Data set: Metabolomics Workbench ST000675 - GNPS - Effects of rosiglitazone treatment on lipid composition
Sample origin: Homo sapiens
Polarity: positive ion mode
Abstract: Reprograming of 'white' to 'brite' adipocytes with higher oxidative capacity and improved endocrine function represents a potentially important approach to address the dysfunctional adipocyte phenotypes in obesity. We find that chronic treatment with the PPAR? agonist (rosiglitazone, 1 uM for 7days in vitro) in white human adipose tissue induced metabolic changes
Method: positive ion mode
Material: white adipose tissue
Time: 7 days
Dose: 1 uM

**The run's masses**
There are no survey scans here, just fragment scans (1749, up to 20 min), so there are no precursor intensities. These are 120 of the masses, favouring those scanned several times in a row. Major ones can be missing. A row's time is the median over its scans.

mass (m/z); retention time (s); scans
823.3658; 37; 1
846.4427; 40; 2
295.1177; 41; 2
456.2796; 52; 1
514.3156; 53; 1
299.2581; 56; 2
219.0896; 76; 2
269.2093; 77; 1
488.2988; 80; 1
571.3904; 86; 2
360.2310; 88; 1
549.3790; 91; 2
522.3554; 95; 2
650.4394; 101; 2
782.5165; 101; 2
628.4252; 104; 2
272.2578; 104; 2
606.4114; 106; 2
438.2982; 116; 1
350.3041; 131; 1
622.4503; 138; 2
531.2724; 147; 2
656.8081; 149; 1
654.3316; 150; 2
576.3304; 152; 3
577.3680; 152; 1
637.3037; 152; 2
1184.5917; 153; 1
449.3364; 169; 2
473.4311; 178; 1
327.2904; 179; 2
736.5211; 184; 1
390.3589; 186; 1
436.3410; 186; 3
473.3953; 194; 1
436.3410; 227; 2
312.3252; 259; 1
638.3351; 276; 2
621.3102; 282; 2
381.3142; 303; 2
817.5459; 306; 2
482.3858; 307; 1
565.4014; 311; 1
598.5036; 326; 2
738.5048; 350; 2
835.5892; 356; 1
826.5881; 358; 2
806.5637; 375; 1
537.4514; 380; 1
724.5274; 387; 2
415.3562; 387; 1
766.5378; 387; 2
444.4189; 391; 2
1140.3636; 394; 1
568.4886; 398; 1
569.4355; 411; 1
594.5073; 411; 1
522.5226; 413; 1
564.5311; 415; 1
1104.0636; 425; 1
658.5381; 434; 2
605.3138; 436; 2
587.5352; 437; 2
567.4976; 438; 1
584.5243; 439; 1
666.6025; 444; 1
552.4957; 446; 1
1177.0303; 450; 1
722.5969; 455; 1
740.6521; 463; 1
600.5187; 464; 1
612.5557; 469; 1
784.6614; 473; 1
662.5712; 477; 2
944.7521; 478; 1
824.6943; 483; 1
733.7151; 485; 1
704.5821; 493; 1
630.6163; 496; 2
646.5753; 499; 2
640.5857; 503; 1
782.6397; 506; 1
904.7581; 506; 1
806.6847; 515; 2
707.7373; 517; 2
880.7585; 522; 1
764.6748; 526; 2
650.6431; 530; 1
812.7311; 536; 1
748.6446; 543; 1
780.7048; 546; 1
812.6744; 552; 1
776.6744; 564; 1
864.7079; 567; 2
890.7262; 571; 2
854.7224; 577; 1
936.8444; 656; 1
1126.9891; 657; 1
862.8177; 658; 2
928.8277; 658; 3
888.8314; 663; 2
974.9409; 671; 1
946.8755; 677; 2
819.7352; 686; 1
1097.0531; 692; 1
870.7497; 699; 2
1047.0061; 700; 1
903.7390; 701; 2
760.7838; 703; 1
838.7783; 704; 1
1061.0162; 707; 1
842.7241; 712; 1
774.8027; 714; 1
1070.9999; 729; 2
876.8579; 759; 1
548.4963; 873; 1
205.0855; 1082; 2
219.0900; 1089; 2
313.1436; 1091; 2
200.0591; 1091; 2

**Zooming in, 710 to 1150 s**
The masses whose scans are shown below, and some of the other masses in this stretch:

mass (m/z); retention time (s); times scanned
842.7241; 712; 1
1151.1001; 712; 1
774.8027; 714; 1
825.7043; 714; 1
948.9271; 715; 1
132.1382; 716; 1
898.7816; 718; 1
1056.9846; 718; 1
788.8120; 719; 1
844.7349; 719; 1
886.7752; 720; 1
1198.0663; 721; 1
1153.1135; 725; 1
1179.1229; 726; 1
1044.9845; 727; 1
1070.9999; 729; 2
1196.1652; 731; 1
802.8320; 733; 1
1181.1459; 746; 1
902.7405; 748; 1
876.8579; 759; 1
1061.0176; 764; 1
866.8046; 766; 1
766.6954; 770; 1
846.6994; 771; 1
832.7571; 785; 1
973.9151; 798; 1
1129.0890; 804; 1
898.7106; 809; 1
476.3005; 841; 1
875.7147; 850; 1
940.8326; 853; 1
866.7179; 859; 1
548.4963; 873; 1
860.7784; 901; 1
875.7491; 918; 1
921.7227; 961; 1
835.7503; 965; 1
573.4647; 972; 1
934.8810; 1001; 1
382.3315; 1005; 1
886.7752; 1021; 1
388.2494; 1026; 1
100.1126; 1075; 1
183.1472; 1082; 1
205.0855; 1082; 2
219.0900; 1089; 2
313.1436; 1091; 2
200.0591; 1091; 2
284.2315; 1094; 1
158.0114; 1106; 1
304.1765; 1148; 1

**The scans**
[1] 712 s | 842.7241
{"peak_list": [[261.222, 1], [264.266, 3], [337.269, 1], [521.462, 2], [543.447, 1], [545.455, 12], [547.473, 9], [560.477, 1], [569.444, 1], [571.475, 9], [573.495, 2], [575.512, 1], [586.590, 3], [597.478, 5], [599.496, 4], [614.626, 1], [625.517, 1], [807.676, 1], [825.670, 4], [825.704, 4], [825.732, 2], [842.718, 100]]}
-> Assigned ions: 571.475 C37H63O4+, 547.473 C35H63O4+, 545.455 C35H61O4+. The ion is C53H96NO6+. Estimated probability 1.00.

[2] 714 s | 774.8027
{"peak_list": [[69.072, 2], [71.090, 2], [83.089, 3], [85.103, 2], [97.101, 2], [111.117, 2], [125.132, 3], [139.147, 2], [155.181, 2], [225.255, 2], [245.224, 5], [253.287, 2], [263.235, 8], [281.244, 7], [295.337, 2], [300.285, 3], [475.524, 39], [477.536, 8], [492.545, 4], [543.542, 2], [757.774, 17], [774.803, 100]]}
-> Fragments with one fitting formula: 125.132 C9H17+, 111.117 C8H15+, 97.101 C7H13+. Formula: undetermined. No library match.

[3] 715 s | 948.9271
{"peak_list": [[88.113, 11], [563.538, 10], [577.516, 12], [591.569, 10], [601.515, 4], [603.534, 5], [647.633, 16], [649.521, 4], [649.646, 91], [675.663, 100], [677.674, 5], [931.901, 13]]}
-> Assigned product ions: 675.663 C45H87O3+, 649.646 C43H85O3+, 647.633 C43H83O3+. The ion is C61H122NO5+. Estimated probability 0.99.

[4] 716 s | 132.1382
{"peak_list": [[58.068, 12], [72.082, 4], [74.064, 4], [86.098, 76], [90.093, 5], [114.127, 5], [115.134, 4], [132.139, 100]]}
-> Mass differences fit C2H6O to 86.098. Ion formula probably C7H18NO+. The call may need more than this one scan.

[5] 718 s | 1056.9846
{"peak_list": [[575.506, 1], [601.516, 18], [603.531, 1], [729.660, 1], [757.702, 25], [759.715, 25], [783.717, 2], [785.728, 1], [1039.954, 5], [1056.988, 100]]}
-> Assigned product ions: 757.702 C50H93O4+, 601.516 C39H69O4+. The ion is C68H130NO6+. Estimated probability 0.99. Class: Glycerolipids.

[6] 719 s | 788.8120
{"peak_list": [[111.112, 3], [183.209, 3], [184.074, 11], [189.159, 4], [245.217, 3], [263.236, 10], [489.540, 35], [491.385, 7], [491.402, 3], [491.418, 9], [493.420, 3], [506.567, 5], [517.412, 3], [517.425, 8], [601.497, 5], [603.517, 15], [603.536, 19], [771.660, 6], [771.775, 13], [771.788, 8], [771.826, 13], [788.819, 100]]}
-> Mass differences fit NH3 to 771.788. Formula: undetermined. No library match.

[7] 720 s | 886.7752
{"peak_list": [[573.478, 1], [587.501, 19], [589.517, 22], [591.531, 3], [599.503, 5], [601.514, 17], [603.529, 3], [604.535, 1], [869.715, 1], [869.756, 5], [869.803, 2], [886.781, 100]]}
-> Ion C56H104NO6+, likely [M+NH4]+ of C56H100O6; structure open. Estimated probability 0.98. Class: Glycerolipids.

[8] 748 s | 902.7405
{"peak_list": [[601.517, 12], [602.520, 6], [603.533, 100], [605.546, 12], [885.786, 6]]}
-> Assigned ions: 605.546 C39H73O4+, 603.533 C39H71O4+, 601.517 C39H69O4+. Ion C55H100NO8+, likely [M+NH4]+ of C55H96O8; structure open. Estimated probability 0.88.

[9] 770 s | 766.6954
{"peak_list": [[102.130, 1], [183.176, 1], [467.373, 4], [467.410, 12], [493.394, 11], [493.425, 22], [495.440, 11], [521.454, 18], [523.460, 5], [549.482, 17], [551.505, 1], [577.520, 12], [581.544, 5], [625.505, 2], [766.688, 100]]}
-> Fragment formulas: 521.454 C33H61O4+, 493.425 C31H57O4+, 467.410 C29H55O4+. Ion C47H92NO6+, likely [M+NH4]+ of C47H88O6; structure open. Estimated probability 0.96. Class: Glycerolipids.

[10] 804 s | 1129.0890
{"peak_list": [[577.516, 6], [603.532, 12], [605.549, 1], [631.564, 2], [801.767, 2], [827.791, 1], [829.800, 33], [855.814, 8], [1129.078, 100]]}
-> Assigned ions: 855.814 C57H107O4+, 829.800 C55H105O4+. Ion formula probably C73H142NO6+.

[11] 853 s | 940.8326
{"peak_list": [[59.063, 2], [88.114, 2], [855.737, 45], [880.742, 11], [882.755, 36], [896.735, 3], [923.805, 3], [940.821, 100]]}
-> Peaks explained: 923.805 C60H107O6+, 882.755 C56H100NO6+. Ion formula probably C60H110NO6+. Estimated probability 0.66.

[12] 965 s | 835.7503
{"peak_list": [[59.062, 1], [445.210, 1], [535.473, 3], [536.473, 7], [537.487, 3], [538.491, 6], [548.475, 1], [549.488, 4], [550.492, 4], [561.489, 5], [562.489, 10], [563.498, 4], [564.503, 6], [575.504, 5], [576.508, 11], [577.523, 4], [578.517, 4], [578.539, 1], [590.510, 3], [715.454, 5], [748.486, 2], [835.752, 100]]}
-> Ion formula probably C52H100NO6+. What was isolated is the M+1 isotope of that ion.

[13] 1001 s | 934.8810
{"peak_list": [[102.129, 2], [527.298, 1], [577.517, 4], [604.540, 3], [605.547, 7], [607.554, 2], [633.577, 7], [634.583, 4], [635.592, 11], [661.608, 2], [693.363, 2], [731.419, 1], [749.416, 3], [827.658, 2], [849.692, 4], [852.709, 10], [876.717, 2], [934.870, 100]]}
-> Assigned product ions: 633.577 C41H77O4+, 605.547 C39H73O4+. Precursor ion composition C59H116NO6+; no structure assigned.

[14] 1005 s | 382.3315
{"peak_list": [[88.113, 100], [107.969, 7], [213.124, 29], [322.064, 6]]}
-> Fragments with one fitting formula: 88.113 C5H14N+. Candidate ion formulas, none certain: C23H44NO3+ 0.48. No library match.

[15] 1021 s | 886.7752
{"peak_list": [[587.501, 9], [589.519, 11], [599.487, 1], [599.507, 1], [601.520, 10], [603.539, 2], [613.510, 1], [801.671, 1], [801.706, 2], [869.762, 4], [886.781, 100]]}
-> Assigned ions: 869.762 C56H101O6+, 801.706 C55H93O3+, 603.539 C39H71O4+, 601.520 C39H69O4+, 589.519 C38H69O4+, 587.501 C38H67O4+. Ion formula probably C56H104NO6+.

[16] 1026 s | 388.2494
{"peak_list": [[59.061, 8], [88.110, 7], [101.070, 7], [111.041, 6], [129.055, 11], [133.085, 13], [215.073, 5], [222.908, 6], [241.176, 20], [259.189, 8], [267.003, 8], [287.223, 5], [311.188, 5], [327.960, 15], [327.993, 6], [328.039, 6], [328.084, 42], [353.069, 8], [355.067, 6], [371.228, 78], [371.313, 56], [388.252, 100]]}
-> Fragments with one fitting formula: 129.055 C6H9O3+, 59.061 C2H7N2+. Formula: undetermined. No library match.

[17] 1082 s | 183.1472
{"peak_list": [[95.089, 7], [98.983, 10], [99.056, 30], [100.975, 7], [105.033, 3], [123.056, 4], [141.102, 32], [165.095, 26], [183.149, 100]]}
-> Mass differences fit C3H6 to 141.102. Formula: undetermined. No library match.

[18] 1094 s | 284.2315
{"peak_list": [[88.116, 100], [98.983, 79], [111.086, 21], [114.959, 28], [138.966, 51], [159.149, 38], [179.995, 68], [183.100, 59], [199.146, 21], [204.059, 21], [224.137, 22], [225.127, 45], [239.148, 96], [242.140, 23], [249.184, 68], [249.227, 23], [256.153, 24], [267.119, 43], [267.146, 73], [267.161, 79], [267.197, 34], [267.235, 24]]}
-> Formula: undetermined. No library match.

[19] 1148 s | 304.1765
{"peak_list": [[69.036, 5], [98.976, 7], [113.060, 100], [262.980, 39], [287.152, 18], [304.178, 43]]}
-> Mass differences fit NH3 to 287.152. Fragments with one fitting formula: 113.060 C6H9O2+. Formula: undetermined. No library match.

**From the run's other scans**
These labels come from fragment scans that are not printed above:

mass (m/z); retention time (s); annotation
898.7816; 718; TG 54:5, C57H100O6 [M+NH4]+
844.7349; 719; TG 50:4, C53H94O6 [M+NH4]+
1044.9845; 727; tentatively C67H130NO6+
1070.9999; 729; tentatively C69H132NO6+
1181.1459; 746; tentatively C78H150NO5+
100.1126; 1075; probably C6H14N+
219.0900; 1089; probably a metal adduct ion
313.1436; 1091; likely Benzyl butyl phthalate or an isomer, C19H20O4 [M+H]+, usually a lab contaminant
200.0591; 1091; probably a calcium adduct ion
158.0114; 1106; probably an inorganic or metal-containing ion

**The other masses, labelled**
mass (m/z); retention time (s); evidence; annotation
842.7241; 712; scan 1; C53H96NO6+
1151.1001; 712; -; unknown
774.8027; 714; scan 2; unknown
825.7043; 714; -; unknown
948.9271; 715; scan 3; C61H122NO5+
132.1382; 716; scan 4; tentatively C7H18NO+
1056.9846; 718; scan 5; C68H130NO6+
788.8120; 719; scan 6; unknown
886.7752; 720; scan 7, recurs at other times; probably C56H100O6 [M+NH4]+ (perhaps background, or a peak's tail)
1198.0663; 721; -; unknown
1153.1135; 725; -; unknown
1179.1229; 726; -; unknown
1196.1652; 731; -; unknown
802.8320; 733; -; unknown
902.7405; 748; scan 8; probably C55H96O8 [M+NH4]+
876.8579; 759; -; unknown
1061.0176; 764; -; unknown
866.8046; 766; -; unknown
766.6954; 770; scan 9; probably C47H88O6 [M+NH4]+
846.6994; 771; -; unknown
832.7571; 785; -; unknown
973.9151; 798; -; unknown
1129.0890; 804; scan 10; tentatively C73H142NO6+
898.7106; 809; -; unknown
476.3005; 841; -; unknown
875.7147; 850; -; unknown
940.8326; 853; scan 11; tentatively C60H110NO6+
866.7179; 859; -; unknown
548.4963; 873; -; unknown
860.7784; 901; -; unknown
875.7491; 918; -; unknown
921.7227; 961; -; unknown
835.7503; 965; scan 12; perhaps an isotope peak of C52H100NO6+
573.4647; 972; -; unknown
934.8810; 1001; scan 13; C59H116NO6+
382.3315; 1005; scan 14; unknown
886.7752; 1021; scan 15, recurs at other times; tentatively C56H104NO6+ (perhaps background, or a peak's tail)
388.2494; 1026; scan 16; unknown
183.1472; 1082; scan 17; unknown
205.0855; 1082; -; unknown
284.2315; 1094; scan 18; unknown
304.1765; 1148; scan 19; unknown